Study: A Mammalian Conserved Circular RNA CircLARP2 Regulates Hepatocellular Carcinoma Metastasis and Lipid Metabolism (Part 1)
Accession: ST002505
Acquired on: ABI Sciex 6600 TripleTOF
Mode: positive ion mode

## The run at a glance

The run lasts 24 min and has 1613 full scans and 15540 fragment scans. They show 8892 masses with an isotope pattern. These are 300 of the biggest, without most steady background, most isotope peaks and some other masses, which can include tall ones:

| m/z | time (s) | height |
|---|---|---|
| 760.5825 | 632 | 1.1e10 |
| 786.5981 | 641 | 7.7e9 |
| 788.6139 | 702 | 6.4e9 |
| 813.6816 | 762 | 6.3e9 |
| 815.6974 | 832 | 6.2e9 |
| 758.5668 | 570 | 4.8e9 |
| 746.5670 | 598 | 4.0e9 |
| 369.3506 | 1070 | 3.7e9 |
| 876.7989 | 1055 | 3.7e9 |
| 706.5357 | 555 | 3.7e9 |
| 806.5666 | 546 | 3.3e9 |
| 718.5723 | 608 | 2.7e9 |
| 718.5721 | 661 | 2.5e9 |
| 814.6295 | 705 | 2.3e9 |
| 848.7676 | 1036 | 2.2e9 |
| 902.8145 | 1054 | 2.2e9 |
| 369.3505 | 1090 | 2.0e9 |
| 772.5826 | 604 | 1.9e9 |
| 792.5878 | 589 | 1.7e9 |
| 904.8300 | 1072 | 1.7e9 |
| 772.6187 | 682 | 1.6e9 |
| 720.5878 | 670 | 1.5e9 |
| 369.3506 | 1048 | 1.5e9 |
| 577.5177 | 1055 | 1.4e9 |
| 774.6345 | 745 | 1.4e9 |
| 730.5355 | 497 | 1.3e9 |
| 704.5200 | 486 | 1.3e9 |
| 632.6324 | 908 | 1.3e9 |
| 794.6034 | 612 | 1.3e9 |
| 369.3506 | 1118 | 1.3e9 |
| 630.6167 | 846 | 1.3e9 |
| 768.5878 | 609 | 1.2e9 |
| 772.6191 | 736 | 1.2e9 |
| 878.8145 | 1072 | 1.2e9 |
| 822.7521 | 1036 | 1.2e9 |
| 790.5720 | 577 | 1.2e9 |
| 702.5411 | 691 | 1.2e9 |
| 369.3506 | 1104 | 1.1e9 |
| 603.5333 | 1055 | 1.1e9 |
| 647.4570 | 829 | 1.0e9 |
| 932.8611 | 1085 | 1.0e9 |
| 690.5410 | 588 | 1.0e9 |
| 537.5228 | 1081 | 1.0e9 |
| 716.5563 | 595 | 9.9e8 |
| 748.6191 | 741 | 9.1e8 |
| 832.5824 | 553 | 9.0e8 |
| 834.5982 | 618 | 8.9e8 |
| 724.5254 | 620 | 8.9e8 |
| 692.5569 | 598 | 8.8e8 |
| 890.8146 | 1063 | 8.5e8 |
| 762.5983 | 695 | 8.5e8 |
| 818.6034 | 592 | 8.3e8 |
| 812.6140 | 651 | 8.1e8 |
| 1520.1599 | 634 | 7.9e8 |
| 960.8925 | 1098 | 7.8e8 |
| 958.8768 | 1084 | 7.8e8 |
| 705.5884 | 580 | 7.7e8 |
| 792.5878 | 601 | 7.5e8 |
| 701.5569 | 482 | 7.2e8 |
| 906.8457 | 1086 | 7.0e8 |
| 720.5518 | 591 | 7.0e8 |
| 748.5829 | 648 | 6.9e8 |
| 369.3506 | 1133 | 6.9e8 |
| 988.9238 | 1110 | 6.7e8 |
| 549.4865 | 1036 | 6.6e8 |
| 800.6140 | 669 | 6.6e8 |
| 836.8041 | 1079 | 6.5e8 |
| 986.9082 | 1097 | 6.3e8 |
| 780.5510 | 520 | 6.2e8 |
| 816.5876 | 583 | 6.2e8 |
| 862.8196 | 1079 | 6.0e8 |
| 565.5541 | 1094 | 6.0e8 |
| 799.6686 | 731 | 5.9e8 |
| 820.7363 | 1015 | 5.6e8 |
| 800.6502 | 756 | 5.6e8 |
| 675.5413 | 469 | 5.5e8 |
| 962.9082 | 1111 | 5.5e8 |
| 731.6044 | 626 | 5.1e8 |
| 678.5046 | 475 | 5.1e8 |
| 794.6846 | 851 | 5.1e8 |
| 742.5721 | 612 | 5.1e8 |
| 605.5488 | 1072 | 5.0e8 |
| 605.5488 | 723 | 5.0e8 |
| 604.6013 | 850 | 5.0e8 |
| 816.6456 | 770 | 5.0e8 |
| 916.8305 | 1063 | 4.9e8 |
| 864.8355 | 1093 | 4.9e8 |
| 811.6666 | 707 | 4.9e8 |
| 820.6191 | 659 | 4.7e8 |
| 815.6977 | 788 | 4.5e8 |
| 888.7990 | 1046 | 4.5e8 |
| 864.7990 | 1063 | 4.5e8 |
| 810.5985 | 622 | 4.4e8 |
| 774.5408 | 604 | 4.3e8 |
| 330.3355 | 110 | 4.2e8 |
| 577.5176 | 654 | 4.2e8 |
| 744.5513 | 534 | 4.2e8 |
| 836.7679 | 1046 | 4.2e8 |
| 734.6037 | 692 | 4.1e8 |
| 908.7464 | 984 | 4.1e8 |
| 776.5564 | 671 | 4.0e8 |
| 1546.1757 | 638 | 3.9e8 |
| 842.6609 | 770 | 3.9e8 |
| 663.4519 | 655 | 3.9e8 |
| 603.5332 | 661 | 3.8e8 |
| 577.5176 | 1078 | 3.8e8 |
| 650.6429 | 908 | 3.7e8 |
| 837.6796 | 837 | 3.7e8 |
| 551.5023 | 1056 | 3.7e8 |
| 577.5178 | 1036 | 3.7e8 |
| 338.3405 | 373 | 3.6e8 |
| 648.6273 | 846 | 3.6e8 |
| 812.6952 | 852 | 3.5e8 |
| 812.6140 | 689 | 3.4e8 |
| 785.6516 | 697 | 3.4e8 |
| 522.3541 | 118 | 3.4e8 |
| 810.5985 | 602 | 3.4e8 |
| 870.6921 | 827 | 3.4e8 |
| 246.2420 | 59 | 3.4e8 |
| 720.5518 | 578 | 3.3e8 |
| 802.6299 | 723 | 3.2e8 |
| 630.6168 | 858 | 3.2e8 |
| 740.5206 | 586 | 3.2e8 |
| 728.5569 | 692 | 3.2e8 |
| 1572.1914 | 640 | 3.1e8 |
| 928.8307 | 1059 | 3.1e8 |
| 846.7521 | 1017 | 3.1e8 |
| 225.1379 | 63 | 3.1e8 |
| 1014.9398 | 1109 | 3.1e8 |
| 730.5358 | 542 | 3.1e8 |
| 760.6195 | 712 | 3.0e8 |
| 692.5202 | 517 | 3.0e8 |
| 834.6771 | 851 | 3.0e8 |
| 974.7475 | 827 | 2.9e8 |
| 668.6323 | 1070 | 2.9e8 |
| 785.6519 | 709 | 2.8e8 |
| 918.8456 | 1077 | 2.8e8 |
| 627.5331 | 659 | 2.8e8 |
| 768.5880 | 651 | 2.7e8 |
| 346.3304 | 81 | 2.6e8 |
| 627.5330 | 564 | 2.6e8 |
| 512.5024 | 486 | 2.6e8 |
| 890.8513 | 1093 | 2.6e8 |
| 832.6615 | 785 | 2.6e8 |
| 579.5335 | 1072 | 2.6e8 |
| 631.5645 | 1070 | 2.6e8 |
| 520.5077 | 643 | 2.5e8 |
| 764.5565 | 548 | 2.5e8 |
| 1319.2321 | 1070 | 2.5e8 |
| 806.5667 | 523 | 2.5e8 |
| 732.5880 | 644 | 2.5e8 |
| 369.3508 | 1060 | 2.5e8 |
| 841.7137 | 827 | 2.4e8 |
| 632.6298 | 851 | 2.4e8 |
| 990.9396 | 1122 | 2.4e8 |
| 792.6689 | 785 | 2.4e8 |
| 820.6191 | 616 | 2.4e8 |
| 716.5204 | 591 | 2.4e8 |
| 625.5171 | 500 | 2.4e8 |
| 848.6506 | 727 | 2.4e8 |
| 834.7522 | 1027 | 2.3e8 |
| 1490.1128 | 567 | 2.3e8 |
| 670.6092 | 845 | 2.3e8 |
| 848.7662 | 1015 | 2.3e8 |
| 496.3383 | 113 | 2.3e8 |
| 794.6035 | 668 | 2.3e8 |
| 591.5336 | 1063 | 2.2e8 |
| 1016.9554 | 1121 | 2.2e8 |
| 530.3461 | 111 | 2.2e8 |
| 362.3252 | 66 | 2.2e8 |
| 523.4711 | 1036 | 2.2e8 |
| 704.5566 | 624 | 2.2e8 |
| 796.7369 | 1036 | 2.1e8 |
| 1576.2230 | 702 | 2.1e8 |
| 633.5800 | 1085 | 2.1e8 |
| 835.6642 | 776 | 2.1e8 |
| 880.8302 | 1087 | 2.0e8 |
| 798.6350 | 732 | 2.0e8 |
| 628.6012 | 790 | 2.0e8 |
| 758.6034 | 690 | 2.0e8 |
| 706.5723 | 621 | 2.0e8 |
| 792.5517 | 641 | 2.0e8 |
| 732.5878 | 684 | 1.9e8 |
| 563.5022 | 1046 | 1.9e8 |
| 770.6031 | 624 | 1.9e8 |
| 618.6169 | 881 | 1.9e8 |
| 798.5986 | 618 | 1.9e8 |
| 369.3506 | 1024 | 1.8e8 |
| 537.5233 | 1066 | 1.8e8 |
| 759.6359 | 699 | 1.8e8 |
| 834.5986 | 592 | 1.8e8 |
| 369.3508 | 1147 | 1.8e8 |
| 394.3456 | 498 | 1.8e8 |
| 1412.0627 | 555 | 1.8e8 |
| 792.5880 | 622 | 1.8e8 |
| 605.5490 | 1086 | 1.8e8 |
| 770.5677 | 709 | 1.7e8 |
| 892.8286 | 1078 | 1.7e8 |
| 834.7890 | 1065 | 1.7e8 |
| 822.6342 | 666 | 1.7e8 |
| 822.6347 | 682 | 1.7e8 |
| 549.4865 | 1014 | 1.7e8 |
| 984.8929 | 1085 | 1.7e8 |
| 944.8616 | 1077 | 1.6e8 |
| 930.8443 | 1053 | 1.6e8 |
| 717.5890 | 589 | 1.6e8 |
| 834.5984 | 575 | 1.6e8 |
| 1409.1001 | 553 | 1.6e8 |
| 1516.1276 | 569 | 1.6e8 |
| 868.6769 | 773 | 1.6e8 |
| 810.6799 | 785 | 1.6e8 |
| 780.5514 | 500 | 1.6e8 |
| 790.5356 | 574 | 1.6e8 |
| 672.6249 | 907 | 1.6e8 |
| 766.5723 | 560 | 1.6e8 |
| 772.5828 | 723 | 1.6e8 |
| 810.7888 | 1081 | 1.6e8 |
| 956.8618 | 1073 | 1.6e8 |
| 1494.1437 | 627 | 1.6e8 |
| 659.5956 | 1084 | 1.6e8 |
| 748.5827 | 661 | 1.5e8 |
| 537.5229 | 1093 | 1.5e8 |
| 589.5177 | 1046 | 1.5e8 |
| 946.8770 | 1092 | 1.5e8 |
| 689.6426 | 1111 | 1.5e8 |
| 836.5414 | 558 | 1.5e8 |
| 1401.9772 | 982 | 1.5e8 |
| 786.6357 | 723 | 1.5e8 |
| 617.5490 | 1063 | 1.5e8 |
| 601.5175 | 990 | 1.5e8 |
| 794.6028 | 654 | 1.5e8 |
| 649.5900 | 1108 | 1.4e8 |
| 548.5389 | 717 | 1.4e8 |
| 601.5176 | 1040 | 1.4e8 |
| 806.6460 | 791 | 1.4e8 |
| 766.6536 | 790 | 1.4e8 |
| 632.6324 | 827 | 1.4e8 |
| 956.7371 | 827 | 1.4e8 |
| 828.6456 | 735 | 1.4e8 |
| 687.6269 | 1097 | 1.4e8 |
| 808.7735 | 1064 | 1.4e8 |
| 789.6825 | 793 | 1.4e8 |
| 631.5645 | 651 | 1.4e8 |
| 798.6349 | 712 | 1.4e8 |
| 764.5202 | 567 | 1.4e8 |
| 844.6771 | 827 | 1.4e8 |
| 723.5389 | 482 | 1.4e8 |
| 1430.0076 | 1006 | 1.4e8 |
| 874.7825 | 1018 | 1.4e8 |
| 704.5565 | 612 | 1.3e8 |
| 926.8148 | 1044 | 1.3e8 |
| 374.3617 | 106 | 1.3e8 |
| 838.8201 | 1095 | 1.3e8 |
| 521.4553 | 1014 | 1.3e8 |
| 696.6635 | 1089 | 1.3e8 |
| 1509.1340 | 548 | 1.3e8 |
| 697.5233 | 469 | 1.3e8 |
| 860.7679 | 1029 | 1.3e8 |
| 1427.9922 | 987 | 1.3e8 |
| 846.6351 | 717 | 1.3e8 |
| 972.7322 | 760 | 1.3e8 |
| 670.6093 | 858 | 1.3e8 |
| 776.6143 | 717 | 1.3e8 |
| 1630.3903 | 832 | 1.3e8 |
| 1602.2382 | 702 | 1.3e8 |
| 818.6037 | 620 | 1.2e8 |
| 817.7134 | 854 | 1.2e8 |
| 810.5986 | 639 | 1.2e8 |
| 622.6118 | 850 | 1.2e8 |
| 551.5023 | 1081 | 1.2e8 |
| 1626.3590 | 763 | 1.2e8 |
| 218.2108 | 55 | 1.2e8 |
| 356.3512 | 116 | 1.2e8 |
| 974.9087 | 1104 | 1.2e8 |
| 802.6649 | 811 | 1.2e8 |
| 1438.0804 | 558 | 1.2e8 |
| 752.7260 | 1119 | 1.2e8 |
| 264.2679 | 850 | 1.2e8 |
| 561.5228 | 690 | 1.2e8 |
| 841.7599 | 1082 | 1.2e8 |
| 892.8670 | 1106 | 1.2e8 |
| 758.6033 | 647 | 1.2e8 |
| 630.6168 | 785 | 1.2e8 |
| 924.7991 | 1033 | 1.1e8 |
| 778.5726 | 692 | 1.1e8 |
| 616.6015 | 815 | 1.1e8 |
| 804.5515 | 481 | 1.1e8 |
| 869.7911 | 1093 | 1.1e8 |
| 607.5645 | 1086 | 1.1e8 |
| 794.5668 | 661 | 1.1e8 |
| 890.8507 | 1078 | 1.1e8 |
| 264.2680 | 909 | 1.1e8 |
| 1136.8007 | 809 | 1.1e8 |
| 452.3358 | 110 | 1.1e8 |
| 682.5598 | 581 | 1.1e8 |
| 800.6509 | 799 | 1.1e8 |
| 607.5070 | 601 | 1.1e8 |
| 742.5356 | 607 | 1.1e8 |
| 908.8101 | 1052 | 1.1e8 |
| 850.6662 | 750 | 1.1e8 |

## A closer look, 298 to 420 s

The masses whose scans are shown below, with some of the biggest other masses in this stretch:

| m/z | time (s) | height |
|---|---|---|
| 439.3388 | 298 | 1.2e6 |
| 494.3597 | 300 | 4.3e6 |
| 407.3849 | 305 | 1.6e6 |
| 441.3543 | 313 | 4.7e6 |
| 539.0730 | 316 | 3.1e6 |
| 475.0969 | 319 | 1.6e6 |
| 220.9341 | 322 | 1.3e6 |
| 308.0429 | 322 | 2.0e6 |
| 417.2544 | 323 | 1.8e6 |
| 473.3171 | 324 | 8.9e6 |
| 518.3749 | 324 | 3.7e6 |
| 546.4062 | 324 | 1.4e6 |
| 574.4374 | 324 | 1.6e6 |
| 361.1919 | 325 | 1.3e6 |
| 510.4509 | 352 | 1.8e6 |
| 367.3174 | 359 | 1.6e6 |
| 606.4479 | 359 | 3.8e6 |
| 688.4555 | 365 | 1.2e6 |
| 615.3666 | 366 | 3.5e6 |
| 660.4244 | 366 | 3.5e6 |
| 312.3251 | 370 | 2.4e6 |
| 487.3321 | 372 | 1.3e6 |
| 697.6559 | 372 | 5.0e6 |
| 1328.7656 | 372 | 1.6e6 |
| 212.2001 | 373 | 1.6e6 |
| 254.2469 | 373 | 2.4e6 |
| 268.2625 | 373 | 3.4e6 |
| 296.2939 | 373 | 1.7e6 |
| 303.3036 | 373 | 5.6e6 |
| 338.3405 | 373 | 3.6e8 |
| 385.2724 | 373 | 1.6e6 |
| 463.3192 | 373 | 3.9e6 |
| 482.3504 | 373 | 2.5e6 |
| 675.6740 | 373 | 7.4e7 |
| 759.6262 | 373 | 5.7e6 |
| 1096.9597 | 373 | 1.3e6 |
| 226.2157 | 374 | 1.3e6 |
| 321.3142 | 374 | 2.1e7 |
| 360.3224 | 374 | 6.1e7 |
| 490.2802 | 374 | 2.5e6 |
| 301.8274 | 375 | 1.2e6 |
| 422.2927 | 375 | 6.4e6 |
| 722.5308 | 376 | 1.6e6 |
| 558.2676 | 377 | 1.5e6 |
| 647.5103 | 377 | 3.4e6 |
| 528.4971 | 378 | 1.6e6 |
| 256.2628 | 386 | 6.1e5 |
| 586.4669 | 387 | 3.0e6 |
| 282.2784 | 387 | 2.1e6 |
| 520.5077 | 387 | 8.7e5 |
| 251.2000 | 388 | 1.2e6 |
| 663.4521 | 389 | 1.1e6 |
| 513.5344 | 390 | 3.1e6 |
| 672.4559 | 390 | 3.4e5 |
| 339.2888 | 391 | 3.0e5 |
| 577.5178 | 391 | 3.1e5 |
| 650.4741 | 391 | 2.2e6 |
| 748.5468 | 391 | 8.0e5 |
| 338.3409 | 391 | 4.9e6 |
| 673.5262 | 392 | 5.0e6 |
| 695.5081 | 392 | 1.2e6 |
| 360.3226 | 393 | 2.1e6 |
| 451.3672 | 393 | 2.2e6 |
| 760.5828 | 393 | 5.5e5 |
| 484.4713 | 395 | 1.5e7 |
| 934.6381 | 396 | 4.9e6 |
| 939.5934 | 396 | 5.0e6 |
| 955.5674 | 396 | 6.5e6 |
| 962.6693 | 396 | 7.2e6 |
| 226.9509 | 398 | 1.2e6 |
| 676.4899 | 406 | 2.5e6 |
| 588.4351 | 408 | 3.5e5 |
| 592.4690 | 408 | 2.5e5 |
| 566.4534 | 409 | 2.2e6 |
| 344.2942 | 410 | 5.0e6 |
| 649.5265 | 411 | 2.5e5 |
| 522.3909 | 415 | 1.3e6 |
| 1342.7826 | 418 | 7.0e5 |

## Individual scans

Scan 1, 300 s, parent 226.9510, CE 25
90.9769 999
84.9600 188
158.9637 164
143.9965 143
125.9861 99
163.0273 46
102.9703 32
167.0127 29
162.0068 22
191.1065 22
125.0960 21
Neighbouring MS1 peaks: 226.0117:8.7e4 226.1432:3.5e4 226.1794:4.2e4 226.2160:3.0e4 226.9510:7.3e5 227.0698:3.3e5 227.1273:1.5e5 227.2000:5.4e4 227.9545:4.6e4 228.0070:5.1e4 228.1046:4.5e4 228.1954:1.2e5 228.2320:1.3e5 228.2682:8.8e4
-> Reads as salt cluster ion. (p = 0.80)

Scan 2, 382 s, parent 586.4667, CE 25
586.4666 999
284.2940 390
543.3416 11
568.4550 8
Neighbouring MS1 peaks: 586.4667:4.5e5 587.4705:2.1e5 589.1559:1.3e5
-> Ranked ion formulas (unconfirmed): C33H64NO7+ 0.91. The first would be C33H63NO7 as [M+H]+.

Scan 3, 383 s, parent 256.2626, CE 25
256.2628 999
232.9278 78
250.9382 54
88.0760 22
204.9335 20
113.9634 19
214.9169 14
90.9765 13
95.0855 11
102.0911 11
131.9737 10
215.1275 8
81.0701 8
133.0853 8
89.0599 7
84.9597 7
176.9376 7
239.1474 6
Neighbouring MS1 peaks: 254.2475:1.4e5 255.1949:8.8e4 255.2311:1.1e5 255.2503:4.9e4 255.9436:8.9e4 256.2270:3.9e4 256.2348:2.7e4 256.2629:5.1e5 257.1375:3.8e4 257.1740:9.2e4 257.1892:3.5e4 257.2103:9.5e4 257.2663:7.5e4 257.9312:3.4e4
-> Best ion formula, uncertain: C16H34NO+. This spectrum alone may not be enough to confirm it.

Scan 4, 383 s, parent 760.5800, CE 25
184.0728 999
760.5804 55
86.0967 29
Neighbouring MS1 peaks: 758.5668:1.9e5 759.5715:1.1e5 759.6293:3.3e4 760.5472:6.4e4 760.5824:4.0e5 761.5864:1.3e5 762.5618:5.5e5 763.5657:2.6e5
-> Ion C42H83NO8P+, likely [M+H]+ of C42H82NO8P; structure open. (p = 0.94). Class: Glycerophospholipids.
Peak formulas, by exact mass:
760.5804 = C42H83NO8P+ precursor
184.0728 = C5H15NO4P+

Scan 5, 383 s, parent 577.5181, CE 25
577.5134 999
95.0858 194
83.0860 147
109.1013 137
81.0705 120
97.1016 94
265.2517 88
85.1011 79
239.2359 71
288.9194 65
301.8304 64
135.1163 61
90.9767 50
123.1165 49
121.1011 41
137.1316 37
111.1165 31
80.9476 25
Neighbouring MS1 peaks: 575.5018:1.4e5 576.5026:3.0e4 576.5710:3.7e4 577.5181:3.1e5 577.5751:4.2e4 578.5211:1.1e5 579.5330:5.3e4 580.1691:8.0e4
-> Ranked ion formulas (unconfirmed): C37H69O4+ 0.87. Under C37H69O4+: fragment formulas: 265.2517 C18H33O+, 137.1316 C10H17+, 135.1163 C10H15+, 123.1165 C9H15+, 121.1011 C9H13+, 111.1165 C8H15+, 109.1013 C8H13+, 97.1016 C7H13+, 95.0858 C7H11+, 85.1011 C6H13+, 83.0860 C6H11+, 81.0705 C6H9+. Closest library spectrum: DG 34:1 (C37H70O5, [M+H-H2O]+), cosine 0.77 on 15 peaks; too weak to name it.

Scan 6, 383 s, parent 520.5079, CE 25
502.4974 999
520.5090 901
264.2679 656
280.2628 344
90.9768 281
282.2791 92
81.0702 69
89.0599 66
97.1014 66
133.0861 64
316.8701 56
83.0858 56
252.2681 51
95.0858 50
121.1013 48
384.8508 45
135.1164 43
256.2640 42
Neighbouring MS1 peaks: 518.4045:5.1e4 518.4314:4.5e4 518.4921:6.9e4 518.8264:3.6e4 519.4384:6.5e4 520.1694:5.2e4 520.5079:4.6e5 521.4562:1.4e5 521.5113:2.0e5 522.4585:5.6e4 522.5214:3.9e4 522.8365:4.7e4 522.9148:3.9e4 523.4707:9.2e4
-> Cer 18:1;O2/16:0, C34H67NO3, [M+H-H2O]+; ceramide by its class-specific fragments.
Peak formulas, by exact mass:
520.5090 = C34H66NO2+ precursor
502.4974 = C34H64NO+ (H2O lost)
282.2791 = C18H36NO+
280.2628 = C18H34NO+
264.2679 = C18H34N+
256.2640 = C16H34NO+
252.2681 = C17H34N+
135.1164 = C10H15+
121.1013 = C9H13+
97.1014 = C7H13+
95.0858 = C7H11+
83.0858 = C6H11+
81.0702 = C6H9+

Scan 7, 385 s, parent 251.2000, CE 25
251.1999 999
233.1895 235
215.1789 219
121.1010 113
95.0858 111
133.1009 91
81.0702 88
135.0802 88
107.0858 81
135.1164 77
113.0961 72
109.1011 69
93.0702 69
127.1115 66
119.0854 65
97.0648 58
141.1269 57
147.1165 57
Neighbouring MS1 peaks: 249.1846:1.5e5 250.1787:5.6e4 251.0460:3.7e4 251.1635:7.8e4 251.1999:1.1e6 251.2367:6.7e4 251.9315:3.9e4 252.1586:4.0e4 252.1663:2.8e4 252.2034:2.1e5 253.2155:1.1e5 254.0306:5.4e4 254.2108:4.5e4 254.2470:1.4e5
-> The ion is C16H27O2+. (p = 1.00).
Peak formulas, by exact mass:
251.1999 = C16H27O2+ precursor
233.1895 = C16H25O+ (H2O lost)
215.1789 = C16H23+ (2 H2O lost)
147.1165 = C11H15+
141.1269 = C9H17O+
135.1164 = C10H15+
135.0802 = C9H11O+
133.1009 = C10H13+
127.1115 = C8H15O+
121.1010 = C9H13+
119.0854 = C9H11+
113.0961 = C7H13O+
109.1011 = C8H13+
107.0858 = C8H11+
97.0648 = C6H9O+
95.0858 = C7H11+
93.0702 = C7H9+
81.0702 = C6H9+

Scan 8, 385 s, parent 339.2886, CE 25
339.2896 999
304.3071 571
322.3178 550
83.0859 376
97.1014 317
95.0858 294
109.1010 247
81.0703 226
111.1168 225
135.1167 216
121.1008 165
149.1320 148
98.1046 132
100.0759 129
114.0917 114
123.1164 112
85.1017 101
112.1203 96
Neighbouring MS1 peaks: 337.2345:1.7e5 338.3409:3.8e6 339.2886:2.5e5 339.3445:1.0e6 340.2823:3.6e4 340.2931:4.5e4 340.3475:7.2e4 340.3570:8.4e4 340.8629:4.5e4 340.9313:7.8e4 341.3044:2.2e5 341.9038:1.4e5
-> The ion is C21H39O3+. (p = 1.00) Class: Glycerolipids. The spectrum may be mixed.
Peak formulas, by exact mass:
339.2896 = C21H39O3+ precursor
149.1320 = C11H17+
135.1167 = C10H15+
123.1164 = C9H15+
121.1008 = C9H13+
111.1168 = C8H15+
109.1010 = C8H13+
97.1014 = C7H13+
95.0858 = C7H11+
85.1017 = C6H13+
83.0859 = C6H11+
81.0703 = C6H9+

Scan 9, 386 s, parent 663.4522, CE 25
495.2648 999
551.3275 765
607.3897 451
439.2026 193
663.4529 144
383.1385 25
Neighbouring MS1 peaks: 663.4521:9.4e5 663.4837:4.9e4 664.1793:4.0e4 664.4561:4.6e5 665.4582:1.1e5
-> Neutral formula C42H63O4P ([M+H]+); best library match Tris(2,4-di-tert-butylphenyl)phosphate, SMILES CC(C)(C)c1ccc(OP(=O)(Oc2ccc(C(C)(C)C)cc2C(C)(C)C)Oc2ccc(C(C)(C)C)cc2C(C)(C)C)c(C(C)(C)C)c1.
Peak formulas, by exact mass:
663.4529 = C42H64O4P+ precursor
607.3897 = C38H56O4P+ (C4H8 lost)
551.3275 = C34H48O4P+
495.2648 = C30H40O4P+
439.2026 = C26H32O4P+

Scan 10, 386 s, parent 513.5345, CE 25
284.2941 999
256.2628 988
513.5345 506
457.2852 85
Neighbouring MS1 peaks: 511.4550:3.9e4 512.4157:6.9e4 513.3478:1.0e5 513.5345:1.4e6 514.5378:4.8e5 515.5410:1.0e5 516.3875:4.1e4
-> Ranked ion formulas (unconfirmed): C32H69N2O2+ 0.48.

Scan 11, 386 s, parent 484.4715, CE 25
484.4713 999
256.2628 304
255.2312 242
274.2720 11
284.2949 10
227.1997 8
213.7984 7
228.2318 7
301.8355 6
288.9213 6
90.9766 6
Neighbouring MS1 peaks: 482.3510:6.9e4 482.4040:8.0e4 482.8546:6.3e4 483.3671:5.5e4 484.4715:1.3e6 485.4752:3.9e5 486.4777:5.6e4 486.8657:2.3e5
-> The ion is C30H62NO3+. (p = 0.92).
Peak formulas, by exact mass:
484.4713 = C30H62NO3+ precursor
256.2628 = C16H34NO+
255.2312 = C16H31O2+

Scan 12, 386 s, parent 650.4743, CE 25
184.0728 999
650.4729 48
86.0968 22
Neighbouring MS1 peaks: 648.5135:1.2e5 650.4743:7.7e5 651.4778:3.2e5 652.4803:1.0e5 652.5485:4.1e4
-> The ion is C34H69NO8P+. (p = 1.00).
Peak formulas, by exact mass:
650.4729 = C34H69NO8P+ precursor
184.0728 = C5H15NO4P+

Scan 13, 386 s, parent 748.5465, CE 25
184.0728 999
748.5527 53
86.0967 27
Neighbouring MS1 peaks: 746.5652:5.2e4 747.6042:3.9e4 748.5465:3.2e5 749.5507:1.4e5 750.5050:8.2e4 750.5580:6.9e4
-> Tentatively the lipid PC 32:1;O (C40H78NO9P, [M+H]+). (p = 0.80).
Peak formulas, by exact mass:
748.5527 = C40H79NO9P+ precursor
184.0728 = C5H15NO4P+

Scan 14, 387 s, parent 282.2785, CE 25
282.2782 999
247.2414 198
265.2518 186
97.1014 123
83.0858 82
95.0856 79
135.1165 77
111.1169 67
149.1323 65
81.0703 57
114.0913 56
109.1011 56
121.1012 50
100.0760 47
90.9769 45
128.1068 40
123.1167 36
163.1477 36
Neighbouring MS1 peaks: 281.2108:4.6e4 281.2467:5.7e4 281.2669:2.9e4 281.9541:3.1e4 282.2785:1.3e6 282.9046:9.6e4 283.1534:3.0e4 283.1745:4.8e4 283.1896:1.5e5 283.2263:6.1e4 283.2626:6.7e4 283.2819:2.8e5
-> The ion is C18H36NO+. (p = 1.00).
Peak formulas, by exact mass:
282.2782 = C18H36NO+ precursor
265.2518 = C18H33O+ (NH3 lost)
247.2414 = C18H31+ (H2O + NH3 lost)
149.1323 = C11H17+
135.1165 = C10H15+
128.1068 = C7H14NO+
123.1167 = C9H15+
121.1012 = C9H13+
114.0913 = C6H12NO+
111.1169 = C8H15+
109.1011 = C8H13+
100.0760 = C5H10NO+
97.1014 = C7H13+
95.0856 = C7H11+
83.0858 = C6H11+
81.0703 = C6H9+

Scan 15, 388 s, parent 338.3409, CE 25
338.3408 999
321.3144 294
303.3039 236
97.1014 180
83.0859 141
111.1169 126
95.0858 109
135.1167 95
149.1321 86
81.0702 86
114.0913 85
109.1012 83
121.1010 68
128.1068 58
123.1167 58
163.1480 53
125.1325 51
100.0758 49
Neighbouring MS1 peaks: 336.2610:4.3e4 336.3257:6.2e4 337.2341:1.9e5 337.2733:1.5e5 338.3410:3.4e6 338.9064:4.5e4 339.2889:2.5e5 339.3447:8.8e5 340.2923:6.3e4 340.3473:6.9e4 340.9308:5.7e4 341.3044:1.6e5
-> The ion is C22H44NO+. (p = 1.00). Class: Fatty Acyls.
Peak formulas, by exact mass:
338.3408 = C22H44NO+ precursor
321.3144 = C22H41O+ (NH3 lost)
303.3039 = C22H39+ (H2O + NH3 lost)
163.1480 = C12H19+
149.1321 = C11H17+
135.1167 = C10H15+
128.1068 = C7H14NO+
125.1325 = C9H17+
123.1167 = C9H15+
121.1010 = C9H13+
114.0913 = C6H12NO+
111.1169 = C8H15+
109.1012 = C8H13+
100.0758 = C5H10NO+
97.1014 = C7H13+
95.0858 = C7H11+
83.0859 = C6H11+
81.0702 = C6H9+

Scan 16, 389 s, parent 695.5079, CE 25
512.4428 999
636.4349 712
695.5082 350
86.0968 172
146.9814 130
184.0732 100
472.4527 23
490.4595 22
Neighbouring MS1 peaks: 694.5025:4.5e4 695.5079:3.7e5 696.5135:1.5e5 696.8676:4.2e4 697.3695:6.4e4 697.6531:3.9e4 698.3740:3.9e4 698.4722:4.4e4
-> Ion C37H73N2NaO6P+, likely [M+Na]+ of C37H73N2O6P; structure open. (p = 0.96).
Peak formulas, by exact mass:
695.5082 = C37H73N2NaO6P+ precursor
636.4349 = C34H64NNaO6P+ (C3H9N lost)
512.4428 = C32H59NNaO2+
146.9814 = C2H5NaO4P+
86.0968 = C5H12N+

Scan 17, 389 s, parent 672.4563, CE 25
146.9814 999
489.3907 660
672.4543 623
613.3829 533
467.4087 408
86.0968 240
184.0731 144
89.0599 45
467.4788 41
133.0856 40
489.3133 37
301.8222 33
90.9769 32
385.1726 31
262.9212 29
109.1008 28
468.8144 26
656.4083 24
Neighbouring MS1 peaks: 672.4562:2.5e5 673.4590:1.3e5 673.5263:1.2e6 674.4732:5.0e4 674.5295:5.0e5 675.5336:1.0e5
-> [M+Na]+ of PC 26:0, C34H68NO8P. (p = 0.91).
Peak formulas, by exact mass:
672.4543 = C34H68NNaO8P+ precursor
613.3829 = C31H59NaO8P+ (C3H9N lost)
489.3907 = C29H54NaO4+
146.9814 = C2H5NaO4P+
86.0968 = C5H12N+

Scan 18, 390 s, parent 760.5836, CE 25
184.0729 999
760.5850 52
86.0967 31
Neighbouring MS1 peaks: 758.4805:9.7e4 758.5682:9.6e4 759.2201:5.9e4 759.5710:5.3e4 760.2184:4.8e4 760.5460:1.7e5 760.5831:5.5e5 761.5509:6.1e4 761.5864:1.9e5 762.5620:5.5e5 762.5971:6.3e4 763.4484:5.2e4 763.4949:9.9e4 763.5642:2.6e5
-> Ion C42H83NO8P+, likely [M+H]+ of C42H82NO8P; structure open. (p = 0.94). Class: Glycerophospholipids.
Peak formulas, by exact mass:
760.5850 = C42H83NO8P+ precursor
184.0729 = C5H15NO4P+

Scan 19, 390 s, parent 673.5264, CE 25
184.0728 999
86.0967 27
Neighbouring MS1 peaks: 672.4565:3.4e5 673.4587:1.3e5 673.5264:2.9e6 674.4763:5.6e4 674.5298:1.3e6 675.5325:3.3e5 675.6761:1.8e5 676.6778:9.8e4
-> Comes out with scan 16, and together they fit one molecule, C37H73N2O6P, as [M+Na]+ there and [M+H]+ here. So this ion is probably C37H74N2O6P+.
Peak formulas, by exact mass:
184.0728 = C5H15NO4P+

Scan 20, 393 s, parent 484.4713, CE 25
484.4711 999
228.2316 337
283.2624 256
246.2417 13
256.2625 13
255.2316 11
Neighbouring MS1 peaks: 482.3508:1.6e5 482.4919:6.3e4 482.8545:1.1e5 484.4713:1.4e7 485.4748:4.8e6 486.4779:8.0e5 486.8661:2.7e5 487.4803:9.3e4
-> Best ion formula, uncertain: C30H62NO3+. (p = 0.84).
Candidates for C30H61NO3 [M+H]+, with the chance of each:
0.10 CCCCCCCCCCCCCCCC(=O)OCCN(CCO)CCCCCCCCCC (in silico)
0.90 not listed
Peak formulas, by exact mass:
484.4711 = C30H62NO3+ precursor
283.2624 = C18H35O2+
228.2316 = C14H30NO+

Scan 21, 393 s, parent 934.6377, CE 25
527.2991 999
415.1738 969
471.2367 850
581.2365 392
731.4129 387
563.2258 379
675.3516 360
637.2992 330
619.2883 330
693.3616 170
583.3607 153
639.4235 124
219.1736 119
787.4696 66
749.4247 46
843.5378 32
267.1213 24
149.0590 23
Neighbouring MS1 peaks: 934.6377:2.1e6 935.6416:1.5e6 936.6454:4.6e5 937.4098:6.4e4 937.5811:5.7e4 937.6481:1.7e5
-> [M+NH4]+ of C56H84O10; best candidate, uncertain: CC(C)(C)c1cc(CCC(=O)OCC(CO)(COC(=O)CCc2cc(C(C)(C)C)c(O)c(C(C)(C)C)c2)COC(=O)CCc2cc(C(C)(C)C)c(O)c(C(C)(C)C)c2)cc(C(C)(C)C)c1O. (p = 0.70).
Candidates for C56H84O10 [M+NH4]+, with the chance of each:
0.70 CC(C)(C)c1cc(CCC(=O)OCC(CO)(COC(=O)CCc2cc(C(C)(C)C)c(O)c(C(C)(C)C)c2)COC(=O)CCc2cc(C(C)(C)C)c(O)c(C(C)(C)C)c2)cc(C(C)(C)C)c1O
0.30 not listed
Peak formulas, by exact mass:
749.4247 = C44H61O10+
693.3616 = C40H53O10+
637.2992 = C36H45O10+
581.2365 = C32H37O10+
527.2991 = C31H43O7+
471.2367 = C27H35O7+
219.1736 = C15H23O+

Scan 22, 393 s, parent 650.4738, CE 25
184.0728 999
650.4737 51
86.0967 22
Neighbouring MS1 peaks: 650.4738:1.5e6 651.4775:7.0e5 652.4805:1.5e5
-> Elutes with scan 17, and the two masses fit one molecule, C34H68NO8P, as [M+Na]+ there and [M+H]+ here. So this ion is probably C34H69NO8P+.
Peak formulas, by exact mass:
650.4737 = C34H69NO8P+ precursor
184.0728 = C5H15NO4P+

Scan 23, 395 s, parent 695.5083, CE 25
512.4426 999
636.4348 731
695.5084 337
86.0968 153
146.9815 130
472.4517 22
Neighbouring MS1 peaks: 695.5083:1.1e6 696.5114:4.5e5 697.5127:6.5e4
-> Ion C37H73N2NaO6P+, likely [M+Na]+ of C37H73N2O6P; structure open. (p = 0.97). Class: Sphingolipids.
Peak formulas, by exact mass:
695.5084 = C37H73N2NaO6P+ precursor
636.4348 = C34H64NNaO6P+ (C3H9N lost)
512.4426 = C32H59NNaO2+
146.9815 = C2H5NaO4P+
86.0968 = C5H12N+

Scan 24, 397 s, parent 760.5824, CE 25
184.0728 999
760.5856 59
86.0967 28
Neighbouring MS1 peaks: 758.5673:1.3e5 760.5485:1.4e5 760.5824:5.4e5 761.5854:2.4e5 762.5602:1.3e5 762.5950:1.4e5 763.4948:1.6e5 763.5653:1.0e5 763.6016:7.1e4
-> Ion C42H83NO8P+, likely [M+H]+ of C42H82NO8P; structure open. (p = 0.94). Class: Glycerophospholipids.
Peak formulas, by exact mass:
760.5856 = C42H83NO8P+ precursor
184.0728 = C5H15NO4P+

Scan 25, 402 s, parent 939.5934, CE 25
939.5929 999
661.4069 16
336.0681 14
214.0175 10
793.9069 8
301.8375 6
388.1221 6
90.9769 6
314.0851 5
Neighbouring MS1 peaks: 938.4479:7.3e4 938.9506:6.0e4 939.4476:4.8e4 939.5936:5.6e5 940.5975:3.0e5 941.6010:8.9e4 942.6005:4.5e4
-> Appears at about the same time as scan 21, and the two masses fit one molecule, C56H84O10, as [M+NH4]+ there and [M+Na]+ here. So this ion is probably C56H84NaO10+.

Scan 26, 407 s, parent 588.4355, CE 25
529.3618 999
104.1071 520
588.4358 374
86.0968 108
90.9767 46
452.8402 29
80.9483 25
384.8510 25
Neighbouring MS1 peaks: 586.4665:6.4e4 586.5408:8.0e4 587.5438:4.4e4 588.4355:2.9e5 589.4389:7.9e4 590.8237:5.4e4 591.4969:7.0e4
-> Probably LPC O-22:0, C30H64NO6P, as [M+Na]+. (p = 0.79).
Peak formulas, by exact mass:
588.4358 = C30H64NNaO6P+ precursor
529.3618 = C27H55NaO6P+ (C3H9N lost)
104.1071 = C5H14NO+
86.0968 = C5H12N+

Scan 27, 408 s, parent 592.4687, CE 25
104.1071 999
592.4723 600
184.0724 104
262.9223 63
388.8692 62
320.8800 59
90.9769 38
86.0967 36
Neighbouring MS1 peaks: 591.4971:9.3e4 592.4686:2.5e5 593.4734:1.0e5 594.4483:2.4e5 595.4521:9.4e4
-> [M+H]+ of LPC O-24:1, C32H66NO6P. (p = 0.92).
Peak formulas, by exact mass:
592.4723 = C32H67NO6P+ precursor
184.0724 = C5H15NO4P+
104.1071 = C5H14NO+

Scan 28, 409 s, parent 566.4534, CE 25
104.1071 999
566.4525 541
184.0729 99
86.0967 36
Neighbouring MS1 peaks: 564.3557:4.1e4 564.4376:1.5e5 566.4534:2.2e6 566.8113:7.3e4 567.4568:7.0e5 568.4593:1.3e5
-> Appears at about the same time as scan 26, and the two masses fit one molecule, C30H64NO6P, as [M+Na]+ there and [M+H]+ here. That would make the ion C30H65NO6P+.
Peak formulas, by exact mass:
566.4525 = C30H65NO6P+ precursor
184.0729 = C5H15NO4P+
104.1071 = C5H14NO+

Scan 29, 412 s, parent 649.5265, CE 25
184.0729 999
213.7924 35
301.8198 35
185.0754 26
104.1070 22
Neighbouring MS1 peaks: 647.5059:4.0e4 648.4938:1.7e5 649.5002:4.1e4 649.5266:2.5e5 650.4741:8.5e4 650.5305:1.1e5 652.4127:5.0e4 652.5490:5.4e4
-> Fragments are those of a sphingomyelin. Mass fits SM 30:0;O2, C35H73N2O6P, as [M+H]+.
Peak formulas, by exact mass:
184.0729 = C5H15NO4P+

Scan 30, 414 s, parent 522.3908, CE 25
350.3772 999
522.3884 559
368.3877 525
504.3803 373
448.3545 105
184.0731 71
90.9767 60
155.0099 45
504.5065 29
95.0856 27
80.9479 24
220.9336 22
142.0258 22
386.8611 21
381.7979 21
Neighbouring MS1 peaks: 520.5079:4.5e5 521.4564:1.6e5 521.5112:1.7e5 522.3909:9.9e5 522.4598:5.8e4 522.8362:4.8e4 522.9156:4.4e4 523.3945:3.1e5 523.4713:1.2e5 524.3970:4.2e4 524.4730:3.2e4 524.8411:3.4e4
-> C27H56NO6P, [M+H]+: LPE O-22:1 or an isomer (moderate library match). Class: ether lysophosphatidylethanolamine.
Peak formulas, by exact mass:
522.3884 = C27H57NO6P+ precursor
504.3803 = C27H55NO5P+ (H2O lost)
368.3877 = C24H50NO+
350.3772 = C24H48N+
155.0099 = C3H8O5P+

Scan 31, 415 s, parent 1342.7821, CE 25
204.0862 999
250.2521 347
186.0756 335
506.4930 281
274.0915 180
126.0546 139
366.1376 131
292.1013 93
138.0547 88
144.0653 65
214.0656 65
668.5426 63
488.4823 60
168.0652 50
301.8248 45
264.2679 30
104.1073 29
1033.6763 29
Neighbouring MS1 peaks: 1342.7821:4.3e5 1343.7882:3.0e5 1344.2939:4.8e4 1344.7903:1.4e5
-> Ion C64H116N3O26+, likely [M+H]+ of C64H115N3O26; structure open. (p = 0.92).
Candidates for C64H115N3O26 [M+H]+, with the chance of each:
0.08 CCCCCCCCCCCCC=CC(O)C(COC1OC(CO)C(OC2OC(CO)C(OC3OC(CO)C(O)C(O)C3NC(C)=O)C(OC3(C(=O)O)CC(O)C(NC(C)=O)C(C(O)C(O)CO)O3)C2O)C(O)C1O)NC(=O)CCCCCCCCCCCCCCC (in silico)
0.04 GM2 d18:1/15:0, CCCCCCCCCCCCCC=CC(O)C(COC1OC(CO)C(OC2OC(CO)C(OC3OC(CO)C(O)C(O)C3NC(C)=O)C(OC3(C(=O)O)CC(O)C(NC(C)=O)C(C(O)C(O)CO)O3)C2O)C(O)C1O)NC(=O)CCCCCCCCCCCCCC
0.88 not listed
Peak formulas, by exact mass:
506.4930 = C33H64NO2+
488.4823 = C33H62NO+
366.1376 = C24H18N2O2+•
274.0915 = C11H16NO7+
250.2521 = C17H32N+
204.0862 = C8H14NO5+
186.0756 = C8H12NO4+
168.0652 = C8H10NO3+
144.0653 = C6H10NO3+
138.0547 = C7H8NO2+
126.0546 = C6H8NO2+

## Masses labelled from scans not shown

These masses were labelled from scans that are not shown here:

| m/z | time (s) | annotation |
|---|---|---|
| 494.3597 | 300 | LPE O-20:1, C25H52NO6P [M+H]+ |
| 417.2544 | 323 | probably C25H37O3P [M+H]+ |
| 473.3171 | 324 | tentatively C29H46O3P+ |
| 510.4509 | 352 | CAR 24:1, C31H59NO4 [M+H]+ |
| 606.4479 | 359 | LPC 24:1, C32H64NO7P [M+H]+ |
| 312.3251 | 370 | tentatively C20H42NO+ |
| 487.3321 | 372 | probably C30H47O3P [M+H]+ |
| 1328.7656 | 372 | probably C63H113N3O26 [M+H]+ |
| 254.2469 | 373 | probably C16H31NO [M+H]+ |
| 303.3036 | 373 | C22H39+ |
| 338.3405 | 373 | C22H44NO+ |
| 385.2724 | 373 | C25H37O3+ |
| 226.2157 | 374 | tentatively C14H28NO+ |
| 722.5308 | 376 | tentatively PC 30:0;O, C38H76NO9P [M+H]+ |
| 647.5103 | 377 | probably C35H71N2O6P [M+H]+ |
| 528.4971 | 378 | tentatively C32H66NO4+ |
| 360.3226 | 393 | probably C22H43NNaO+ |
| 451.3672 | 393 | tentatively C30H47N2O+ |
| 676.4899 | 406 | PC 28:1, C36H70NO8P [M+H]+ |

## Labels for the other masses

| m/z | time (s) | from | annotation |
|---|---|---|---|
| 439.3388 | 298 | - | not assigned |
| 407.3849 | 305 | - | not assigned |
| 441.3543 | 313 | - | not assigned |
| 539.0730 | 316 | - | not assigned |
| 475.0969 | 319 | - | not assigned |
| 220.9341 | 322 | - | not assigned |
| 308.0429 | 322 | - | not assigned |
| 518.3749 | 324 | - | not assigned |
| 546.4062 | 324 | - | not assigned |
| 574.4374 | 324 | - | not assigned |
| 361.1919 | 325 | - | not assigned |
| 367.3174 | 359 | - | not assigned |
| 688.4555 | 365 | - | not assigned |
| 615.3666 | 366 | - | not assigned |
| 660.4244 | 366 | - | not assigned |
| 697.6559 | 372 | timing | probably [2M+Na]+ of the molecule that gives 338.3405 (C22H43NO) |
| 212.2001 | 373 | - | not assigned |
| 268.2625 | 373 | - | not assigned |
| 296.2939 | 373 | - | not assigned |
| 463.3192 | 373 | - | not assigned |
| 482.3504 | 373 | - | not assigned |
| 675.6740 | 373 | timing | probably [2M+H]+ of the molecule that gives 338.3405 (C22H43NO) |
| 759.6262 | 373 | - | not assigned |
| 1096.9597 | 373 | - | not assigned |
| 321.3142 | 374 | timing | probably [M+H-NH3]+ of the molecule that gives 338.3405 (C22H43NO) |
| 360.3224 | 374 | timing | probably [M+Na]+ of the molecule that gives 338.3405 (C22H43NO) |
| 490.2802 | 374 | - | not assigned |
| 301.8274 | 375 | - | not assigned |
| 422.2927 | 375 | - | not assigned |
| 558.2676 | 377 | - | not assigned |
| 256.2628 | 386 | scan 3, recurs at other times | tentatively C16H34NO+ (perhaps background, or a peak's tail) |
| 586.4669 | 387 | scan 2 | not assigned |
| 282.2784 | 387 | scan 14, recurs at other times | C18H36NO+ (perhaps background, or a peak's tail) |
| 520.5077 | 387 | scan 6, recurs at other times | Cer 18:1;O2/16:0, C34H67NO3 [M+H-H2O]+ (perhaps background, or a peak's tail) |
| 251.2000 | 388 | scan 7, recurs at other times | C16H27O2+ (perhaps background, or a peak's tail) |
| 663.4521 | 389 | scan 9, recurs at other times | putatively Tris(2,4-di-tert-butylphenyl)phosphate, C42H63O4P [M+H]+, usually a lab contaminant (perhaps background, or a peak's tail) |
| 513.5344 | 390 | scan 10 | not assigned |
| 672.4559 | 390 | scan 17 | PC 26:0, C34H68NO8P [M+Na]+ |
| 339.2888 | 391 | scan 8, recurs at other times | C21H39O3+ (the spectrum may be mixed) (perhaps background, or a peak's tail) |
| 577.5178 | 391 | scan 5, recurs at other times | not assigned (perhaps background, or a peak's tail) |
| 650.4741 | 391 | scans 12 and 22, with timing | probably [M+H]+ of the molecule that gives 672.4559 (PC 26:0) |
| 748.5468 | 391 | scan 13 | tentatively PC 32:1;O, C40H78NO9P [M+H]+ |
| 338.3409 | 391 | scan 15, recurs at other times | C22H44NO+ (perhaps background, or a peak's tail) |
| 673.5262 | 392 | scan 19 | probably C37H73N2O6P [M+H]+ |
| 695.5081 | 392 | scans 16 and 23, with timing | probably [M+Na]+ of the molecule that gives 673.5262 (C37H73N2O6P) |
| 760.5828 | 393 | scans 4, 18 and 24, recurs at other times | probably C42H82NO8P [M+H]+ (perhaps background, or a peak's tail) |
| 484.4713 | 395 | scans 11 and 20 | C30H62NO3+ |
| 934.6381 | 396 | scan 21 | tentatively CC(C)(C)c1cc(CCC(=O)OCC(CO)(COC(=O)CCc2cc(C(C)(C)C)c(O)c(C(C)(C)C)c2)COC(=O)CCc2cc(C(C)(C)C)c(O)c(C(C)(C)C)c2)cc(C(C)(C)C)c1O, C56H84O10 [M+NH4]+, usually a lab contaminant |
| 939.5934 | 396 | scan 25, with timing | probably [M+Na]+ of the molecule that gives 934.6381 (C56H84O10), usually a lab contaminant |
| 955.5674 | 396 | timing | probably [M+K]+ of the molecule that gives 934.6381 (C56H84O10), usually a lab contaminant |
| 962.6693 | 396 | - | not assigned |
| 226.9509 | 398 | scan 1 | probably a salt cluster ion |
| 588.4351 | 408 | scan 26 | likely LPC O-22:0, C30H64NO6P [M+Na]+ |
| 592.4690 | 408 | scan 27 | LPC O-24:1, C32H66NO6P [M+H]+ |
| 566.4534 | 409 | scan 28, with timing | probably [M+H]+ of the molecule that gives 588.4351 (likely LPC O-22:0) |
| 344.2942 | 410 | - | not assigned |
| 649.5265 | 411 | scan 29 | SM 30:0;O2, C35H73N2O6P [M+H]+ |
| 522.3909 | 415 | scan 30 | tentatively LPE O-22:1 or an isomer, C27H56NO6P [M+H]+ |
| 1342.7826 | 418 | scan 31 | probably C64H115N3O26 [M+H]+ |

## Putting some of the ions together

- At 373 s, 5 masses probably come from one molecule, C22H43NO: 338.3405 [M+H]+, 360.3224 [M+Na]+, 675.6740 [2M+H]+, 697.6559 [2M+Na]+ and 321.3142 [M+H-NH3]+.
- At 390 s, 2 masses probably come from one molecule, PC 26:0 (C34H68NO8P): 672.4559 [M+Na]+ and 650.4741 [M+H]+.
- At 392 s, 2 masses probably come from one molecule, C37H73N2O6P: 673.5262 [M+H]+ and 695.5081 [M+Na]+.
- At 396 s, 3 masses probably come from one molecule, tentatively CC(C)(C)c1cc(CCC(=O)OCC(CO)(COC(=O)CCc2cc(C(C)(C)C)c(O)c(C(C)(C)C)c2)COC(=O)CCc2cc(C(C)(C)C)c(O)c(C(C)(C)C)c2)cc(C(C)(C)C)c1O (C56H84O10), usually a lab contaminant: 934.6381 [M+NH4]+, 939.5934 [M+Na]+ and 955.5674 [M+K]+.
- At 408 s, 2 masses probably come from one molecule, likely LPC O-22:0 (C30H64NO6P): 588.4351 [M+Na]+ and 566.4534 [M+H]+.